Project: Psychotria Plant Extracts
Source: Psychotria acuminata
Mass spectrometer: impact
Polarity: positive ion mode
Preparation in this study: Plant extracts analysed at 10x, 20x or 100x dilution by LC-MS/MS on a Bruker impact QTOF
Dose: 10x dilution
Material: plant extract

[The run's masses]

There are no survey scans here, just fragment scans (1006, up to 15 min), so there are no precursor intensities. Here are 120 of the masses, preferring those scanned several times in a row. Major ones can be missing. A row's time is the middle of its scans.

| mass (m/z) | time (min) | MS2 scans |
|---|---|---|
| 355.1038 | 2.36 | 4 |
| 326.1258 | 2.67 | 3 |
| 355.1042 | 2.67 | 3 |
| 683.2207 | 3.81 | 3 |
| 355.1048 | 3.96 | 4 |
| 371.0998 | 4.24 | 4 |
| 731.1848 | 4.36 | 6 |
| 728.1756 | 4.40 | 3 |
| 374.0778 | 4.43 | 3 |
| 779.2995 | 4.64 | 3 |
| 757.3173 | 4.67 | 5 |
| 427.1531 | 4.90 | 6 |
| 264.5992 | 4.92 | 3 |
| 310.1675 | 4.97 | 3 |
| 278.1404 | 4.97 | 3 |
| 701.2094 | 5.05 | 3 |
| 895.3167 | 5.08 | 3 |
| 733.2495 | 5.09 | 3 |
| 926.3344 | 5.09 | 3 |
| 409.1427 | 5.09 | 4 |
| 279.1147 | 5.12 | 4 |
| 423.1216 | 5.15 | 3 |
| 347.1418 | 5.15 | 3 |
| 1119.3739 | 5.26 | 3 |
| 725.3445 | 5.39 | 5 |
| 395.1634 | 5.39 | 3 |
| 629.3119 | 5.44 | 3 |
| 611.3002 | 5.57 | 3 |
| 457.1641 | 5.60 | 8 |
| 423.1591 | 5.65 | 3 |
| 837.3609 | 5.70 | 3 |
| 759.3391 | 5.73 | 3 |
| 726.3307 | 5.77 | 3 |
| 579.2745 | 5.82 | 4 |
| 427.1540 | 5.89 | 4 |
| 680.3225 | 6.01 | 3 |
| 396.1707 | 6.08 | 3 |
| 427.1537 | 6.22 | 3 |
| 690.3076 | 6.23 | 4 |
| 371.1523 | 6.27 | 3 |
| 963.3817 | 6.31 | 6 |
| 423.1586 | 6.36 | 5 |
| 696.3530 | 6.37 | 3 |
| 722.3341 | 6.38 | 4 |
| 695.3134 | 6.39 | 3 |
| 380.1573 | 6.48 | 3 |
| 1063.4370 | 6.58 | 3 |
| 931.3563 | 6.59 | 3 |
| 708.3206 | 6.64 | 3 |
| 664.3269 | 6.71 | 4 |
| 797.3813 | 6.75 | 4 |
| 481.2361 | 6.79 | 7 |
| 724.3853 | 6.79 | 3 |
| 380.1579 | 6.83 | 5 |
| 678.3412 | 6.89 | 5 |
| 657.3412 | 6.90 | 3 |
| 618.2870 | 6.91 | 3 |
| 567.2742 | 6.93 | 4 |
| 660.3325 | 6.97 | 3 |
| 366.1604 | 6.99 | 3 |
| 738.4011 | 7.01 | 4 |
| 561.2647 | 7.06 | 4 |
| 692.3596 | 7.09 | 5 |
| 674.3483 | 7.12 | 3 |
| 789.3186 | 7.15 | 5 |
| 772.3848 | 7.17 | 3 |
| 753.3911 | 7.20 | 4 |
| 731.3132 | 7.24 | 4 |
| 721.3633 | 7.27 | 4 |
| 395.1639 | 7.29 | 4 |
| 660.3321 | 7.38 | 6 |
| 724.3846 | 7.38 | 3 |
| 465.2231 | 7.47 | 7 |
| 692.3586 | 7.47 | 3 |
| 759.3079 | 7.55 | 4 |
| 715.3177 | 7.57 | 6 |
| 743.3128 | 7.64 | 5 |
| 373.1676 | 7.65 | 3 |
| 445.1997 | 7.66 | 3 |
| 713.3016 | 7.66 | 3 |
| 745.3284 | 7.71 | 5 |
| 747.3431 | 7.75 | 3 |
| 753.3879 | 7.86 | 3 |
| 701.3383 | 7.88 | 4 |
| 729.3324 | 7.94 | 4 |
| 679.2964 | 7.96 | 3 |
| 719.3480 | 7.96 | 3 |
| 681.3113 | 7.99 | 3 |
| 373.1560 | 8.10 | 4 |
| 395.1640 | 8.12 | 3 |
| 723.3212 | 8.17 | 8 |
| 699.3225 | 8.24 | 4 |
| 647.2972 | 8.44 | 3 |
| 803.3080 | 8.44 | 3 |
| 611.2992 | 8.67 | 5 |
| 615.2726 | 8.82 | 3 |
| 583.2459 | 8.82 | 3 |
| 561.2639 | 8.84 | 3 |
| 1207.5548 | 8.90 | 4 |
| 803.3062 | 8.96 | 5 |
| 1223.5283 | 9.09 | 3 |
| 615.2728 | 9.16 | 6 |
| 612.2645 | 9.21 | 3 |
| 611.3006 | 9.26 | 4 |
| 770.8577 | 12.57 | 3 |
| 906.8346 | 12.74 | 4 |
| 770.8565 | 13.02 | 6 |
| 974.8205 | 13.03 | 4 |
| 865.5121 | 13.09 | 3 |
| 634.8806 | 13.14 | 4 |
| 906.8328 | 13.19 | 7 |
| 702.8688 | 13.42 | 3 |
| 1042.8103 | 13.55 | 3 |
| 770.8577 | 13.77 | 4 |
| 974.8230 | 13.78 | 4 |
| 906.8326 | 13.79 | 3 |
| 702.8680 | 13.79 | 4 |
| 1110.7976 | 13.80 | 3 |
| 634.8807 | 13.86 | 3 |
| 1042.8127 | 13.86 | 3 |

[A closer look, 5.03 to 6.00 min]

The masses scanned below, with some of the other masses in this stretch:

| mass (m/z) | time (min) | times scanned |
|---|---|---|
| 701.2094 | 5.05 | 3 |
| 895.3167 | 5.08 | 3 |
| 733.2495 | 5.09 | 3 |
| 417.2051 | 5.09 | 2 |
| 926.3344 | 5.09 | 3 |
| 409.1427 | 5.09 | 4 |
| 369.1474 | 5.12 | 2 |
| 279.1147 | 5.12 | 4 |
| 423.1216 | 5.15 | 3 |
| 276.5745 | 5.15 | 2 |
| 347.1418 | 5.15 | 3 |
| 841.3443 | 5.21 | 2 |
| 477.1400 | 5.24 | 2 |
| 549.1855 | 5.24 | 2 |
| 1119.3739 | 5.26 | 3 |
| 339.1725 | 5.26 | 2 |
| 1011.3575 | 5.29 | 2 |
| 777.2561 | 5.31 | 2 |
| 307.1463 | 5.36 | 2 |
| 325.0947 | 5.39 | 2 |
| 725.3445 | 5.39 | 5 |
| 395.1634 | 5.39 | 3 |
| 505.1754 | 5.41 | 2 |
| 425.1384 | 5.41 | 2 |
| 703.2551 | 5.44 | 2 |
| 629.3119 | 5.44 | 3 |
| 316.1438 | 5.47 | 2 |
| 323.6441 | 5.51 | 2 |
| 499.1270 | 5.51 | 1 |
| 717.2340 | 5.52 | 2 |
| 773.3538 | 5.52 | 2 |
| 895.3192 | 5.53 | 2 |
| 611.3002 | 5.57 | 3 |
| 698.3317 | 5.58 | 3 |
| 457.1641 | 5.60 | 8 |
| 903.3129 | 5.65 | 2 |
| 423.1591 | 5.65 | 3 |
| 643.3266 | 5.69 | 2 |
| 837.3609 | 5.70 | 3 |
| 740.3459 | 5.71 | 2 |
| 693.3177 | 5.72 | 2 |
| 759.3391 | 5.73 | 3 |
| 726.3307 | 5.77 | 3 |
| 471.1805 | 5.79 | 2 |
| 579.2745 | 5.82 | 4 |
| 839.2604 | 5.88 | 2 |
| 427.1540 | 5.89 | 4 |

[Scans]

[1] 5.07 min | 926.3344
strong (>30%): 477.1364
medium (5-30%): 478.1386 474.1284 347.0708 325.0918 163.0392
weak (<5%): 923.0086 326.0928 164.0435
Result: Composition C42H56NO22+; not identified further. This ion alone may not settle the call. Confidence 0.96.

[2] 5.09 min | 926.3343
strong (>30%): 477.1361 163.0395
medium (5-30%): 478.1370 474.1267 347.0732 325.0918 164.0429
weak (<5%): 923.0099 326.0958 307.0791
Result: Best ion formula, uncertain: C42H56NO22+. This ion alone may not settle the call. Confidence 0.70.

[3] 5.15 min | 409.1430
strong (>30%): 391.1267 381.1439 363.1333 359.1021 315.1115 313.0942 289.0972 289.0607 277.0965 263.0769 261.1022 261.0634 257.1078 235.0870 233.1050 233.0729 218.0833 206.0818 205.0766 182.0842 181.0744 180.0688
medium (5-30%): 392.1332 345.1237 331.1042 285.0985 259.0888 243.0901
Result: Reads as metal adduct ion. Confidence 0.59.

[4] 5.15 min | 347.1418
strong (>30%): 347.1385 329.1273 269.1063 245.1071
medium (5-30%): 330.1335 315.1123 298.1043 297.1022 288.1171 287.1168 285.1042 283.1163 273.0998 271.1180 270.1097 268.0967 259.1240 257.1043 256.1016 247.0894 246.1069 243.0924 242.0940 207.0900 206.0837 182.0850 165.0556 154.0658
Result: Likely formula C21H18N2O3 ([M+H]+, ion C21H19N2O3+). Confidence 0.70.

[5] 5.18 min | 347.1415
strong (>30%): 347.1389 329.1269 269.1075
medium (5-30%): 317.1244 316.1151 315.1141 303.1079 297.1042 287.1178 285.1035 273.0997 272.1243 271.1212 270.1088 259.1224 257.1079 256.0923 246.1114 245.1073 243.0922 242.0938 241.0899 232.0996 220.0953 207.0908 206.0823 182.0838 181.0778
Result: Losses from the precursor: CH4O to 315.1141, C2H4O2 to 287.1178. Likely formula C21H18N2O3 ([M+H]+, ion C21H19N2O3+). Confidence 0.70.

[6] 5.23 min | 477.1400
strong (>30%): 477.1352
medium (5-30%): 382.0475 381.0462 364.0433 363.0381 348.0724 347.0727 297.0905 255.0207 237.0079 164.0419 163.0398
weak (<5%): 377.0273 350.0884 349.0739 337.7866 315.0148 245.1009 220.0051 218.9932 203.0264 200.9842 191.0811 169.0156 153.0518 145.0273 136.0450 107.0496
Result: Best ion formula, uncertain: C21H26NaO11+. This ion alone may not settle the call.

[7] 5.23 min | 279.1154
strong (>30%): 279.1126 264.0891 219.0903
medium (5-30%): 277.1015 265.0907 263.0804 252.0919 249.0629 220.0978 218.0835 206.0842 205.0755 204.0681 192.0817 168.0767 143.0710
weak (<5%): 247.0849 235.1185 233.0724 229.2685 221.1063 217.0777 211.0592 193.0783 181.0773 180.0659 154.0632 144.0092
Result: Reads as metal adduct ion. Confidence 0.55.

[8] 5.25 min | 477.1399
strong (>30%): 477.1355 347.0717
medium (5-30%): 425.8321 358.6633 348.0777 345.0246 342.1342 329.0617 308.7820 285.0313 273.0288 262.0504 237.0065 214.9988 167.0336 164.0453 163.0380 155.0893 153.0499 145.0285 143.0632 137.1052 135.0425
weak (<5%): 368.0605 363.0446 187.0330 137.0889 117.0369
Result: Composition C21H26NaO11+; not identified further. This ion alone may not settle the call.

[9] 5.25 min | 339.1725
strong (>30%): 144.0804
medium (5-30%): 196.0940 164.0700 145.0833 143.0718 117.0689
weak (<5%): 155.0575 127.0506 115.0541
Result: Likely formula C20H22N2O3 ([M+H]+, ion C20H23N2O3+). Confidence 0.88.
Chance of each structure for C20H22N2O3 [M+H]+: COc1cc(CCC(=O)NCCc2c[nH]c3ccccc23)ccc1O (in silico), p=18% | not listed, p=82%

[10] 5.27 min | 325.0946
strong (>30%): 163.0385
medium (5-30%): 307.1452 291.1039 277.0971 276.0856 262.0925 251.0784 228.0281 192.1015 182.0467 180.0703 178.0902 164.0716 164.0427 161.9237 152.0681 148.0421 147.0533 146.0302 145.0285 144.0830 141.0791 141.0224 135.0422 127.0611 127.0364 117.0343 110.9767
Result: Losses from the precursor: C6H12O6 to 145.0285. Best ion formula, uncertain: C15H17O8+. Confidence 0.59.

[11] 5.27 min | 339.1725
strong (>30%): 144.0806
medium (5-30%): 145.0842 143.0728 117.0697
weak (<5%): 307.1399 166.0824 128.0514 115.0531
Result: Likely formula C20H22N2O3 ([M+H]+, ion C20H23N2O3+). Confidence 0.89.
Chance of each structure for C20H22N2O3 [M+H]+: COc1cc(CCC(=O)NCCc2c[nH]c3ccccc23)ccc1O (in silico), p=18% | not listed, p=82%

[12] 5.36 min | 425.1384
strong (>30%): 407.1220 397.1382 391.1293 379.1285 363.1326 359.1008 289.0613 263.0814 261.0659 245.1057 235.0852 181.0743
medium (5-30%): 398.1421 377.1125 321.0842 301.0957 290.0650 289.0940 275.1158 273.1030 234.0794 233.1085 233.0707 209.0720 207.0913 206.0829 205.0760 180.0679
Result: Likely calcium adduct ion: CaC18H29N2O5S+. Confidence 0.62.

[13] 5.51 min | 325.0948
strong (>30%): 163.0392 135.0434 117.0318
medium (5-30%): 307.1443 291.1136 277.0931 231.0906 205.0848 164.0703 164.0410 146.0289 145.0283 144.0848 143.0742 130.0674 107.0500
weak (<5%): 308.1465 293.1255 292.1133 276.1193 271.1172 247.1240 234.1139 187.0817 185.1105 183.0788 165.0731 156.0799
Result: Losses from the precursor: C6H10O5 to 163.0392. Best ion formula, uncertain: C15H17O8+. Confidence 0.59.

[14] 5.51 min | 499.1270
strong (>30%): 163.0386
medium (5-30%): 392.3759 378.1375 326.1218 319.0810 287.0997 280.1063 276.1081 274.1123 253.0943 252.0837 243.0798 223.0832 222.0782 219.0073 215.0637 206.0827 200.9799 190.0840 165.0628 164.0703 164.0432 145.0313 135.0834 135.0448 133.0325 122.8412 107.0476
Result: Best ion formula, uncertain: C25H23O11+. Confidence 0.59.

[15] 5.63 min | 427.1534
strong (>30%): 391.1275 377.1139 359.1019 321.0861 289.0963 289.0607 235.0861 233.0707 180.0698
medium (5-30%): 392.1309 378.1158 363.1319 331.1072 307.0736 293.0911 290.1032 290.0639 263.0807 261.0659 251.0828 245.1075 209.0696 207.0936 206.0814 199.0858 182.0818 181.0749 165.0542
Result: Reads as metal adduct ion. Confidence 0.71.

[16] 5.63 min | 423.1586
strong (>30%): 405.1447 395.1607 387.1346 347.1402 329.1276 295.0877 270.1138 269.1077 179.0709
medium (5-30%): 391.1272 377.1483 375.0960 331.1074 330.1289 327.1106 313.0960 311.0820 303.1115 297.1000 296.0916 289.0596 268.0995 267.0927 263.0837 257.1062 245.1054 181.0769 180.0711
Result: Losses from the precursor: H2O to 405.1447, CO to 395.1607, 2 H2O to 387.1346. Best ion formula, uncertain: C23H23N2O6+. Confidence 0.63.

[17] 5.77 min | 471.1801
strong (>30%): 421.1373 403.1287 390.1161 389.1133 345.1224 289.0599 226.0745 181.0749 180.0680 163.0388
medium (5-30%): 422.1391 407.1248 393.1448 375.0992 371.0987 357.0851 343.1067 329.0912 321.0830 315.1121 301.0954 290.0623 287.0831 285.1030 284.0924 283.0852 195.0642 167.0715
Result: Reads as metal adduct ion. Confidence 0.59.

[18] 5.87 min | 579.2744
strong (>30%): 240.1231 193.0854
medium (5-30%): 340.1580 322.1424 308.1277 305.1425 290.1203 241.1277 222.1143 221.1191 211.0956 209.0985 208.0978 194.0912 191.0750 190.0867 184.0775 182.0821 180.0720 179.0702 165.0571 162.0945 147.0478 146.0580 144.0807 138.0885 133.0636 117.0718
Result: Best ion formula, uncertain: C32H39N2O8+. Confidence 0.56.

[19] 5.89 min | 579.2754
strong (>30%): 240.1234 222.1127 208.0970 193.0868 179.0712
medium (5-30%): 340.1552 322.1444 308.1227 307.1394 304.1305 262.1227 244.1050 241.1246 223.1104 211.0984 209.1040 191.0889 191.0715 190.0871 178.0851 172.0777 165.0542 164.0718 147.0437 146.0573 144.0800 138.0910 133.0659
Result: Best ion formula, uncertain: C32H39N2O8+. Confidence 0.56.

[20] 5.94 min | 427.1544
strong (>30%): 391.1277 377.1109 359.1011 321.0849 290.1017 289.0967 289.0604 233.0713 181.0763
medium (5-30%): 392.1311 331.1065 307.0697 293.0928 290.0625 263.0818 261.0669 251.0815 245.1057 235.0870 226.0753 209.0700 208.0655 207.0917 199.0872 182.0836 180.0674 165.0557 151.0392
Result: Reads as metal adduct ion. Confidence 0.71.

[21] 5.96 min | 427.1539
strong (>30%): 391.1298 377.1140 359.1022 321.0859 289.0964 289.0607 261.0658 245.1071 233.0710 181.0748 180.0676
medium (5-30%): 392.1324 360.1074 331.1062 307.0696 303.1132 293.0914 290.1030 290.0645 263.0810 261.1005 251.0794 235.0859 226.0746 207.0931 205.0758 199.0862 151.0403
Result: Reads as metal adduct ion. Confidence 0.71.

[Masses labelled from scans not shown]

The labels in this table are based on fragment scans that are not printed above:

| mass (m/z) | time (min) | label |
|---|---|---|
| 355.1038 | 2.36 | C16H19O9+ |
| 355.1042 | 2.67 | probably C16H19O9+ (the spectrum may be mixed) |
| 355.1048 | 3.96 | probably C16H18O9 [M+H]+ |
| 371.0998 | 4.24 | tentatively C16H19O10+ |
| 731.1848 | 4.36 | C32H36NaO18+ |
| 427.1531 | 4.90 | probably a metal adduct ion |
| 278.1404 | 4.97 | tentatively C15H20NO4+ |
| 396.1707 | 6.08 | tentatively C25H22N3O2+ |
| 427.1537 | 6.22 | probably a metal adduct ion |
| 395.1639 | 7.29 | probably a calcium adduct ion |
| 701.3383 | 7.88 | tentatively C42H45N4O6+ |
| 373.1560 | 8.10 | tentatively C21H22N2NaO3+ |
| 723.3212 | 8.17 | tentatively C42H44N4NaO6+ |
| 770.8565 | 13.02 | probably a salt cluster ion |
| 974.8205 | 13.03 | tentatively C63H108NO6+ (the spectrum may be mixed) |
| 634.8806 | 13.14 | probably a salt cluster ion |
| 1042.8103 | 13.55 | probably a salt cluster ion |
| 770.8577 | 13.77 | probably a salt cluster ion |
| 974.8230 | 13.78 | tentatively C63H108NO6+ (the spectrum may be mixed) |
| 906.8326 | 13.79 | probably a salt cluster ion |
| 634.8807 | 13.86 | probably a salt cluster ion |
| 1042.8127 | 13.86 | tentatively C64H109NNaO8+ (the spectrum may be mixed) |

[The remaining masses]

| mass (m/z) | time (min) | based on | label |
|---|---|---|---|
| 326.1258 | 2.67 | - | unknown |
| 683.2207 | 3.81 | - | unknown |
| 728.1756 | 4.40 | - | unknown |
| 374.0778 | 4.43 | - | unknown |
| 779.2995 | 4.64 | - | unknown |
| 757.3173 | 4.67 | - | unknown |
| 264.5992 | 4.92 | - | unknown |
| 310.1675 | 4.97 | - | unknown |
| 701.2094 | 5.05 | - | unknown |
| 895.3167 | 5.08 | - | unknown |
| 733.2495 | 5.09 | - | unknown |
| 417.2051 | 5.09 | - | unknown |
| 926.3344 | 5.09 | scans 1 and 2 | probably C42H56NO22+ |
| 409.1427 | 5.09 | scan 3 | probably a metal adduct ion |
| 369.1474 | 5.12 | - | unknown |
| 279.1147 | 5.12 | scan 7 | probably a metal adduct ion |
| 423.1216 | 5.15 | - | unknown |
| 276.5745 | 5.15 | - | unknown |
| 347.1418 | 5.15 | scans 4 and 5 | probably C21H18N2O3 [M+H]+ |
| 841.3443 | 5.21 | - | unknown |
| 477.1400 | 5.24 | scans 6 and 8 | tentatively C21H26NaO11+ |
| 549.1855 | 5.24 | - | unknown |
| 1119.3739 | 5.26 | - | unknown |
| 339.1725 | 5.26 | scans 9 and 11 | probably C20H22N2O3 [M+H]+ |
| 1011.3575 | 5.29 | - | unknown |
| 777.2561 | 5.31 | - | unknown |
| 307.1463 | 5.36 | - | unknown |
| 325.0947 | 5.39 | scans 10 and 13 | tentatively C15H17O8+ |
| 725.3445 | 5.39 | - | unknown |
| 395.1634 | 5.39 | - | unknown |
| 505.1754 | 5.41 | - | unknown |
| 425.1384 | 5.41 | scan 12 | probably a calcium adduct ion |
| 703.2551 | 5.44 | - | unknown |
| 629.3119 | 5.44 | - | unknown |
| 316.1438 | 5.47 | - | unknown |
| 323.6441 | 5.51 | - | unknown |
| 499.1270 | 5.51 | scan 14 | tentatively C25H23O11+ |
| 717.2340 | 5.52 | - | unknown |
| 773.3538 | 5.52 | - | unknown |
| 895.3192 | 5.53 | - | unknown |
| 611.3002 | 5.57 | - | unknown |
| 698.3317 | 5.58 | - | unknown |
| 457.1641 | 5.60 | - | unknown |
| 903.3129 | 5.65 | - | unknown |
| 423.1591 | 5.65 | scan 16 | tentatively C23H23N2O6+ |
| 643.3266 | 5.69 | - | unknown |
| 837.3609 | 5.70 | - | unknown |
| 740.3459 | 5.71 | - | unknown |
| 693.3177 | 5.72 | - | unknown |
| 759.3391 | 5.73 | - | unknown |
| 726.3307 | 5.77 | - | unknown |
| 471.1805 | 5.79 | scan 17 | probably a metal adduct ion |
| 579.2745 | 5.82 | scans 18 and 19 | tentatively C32H39N2O8+ |
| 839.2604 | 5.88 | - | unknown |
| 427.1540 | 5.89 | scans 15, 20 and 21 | probably a metal adduct ion |
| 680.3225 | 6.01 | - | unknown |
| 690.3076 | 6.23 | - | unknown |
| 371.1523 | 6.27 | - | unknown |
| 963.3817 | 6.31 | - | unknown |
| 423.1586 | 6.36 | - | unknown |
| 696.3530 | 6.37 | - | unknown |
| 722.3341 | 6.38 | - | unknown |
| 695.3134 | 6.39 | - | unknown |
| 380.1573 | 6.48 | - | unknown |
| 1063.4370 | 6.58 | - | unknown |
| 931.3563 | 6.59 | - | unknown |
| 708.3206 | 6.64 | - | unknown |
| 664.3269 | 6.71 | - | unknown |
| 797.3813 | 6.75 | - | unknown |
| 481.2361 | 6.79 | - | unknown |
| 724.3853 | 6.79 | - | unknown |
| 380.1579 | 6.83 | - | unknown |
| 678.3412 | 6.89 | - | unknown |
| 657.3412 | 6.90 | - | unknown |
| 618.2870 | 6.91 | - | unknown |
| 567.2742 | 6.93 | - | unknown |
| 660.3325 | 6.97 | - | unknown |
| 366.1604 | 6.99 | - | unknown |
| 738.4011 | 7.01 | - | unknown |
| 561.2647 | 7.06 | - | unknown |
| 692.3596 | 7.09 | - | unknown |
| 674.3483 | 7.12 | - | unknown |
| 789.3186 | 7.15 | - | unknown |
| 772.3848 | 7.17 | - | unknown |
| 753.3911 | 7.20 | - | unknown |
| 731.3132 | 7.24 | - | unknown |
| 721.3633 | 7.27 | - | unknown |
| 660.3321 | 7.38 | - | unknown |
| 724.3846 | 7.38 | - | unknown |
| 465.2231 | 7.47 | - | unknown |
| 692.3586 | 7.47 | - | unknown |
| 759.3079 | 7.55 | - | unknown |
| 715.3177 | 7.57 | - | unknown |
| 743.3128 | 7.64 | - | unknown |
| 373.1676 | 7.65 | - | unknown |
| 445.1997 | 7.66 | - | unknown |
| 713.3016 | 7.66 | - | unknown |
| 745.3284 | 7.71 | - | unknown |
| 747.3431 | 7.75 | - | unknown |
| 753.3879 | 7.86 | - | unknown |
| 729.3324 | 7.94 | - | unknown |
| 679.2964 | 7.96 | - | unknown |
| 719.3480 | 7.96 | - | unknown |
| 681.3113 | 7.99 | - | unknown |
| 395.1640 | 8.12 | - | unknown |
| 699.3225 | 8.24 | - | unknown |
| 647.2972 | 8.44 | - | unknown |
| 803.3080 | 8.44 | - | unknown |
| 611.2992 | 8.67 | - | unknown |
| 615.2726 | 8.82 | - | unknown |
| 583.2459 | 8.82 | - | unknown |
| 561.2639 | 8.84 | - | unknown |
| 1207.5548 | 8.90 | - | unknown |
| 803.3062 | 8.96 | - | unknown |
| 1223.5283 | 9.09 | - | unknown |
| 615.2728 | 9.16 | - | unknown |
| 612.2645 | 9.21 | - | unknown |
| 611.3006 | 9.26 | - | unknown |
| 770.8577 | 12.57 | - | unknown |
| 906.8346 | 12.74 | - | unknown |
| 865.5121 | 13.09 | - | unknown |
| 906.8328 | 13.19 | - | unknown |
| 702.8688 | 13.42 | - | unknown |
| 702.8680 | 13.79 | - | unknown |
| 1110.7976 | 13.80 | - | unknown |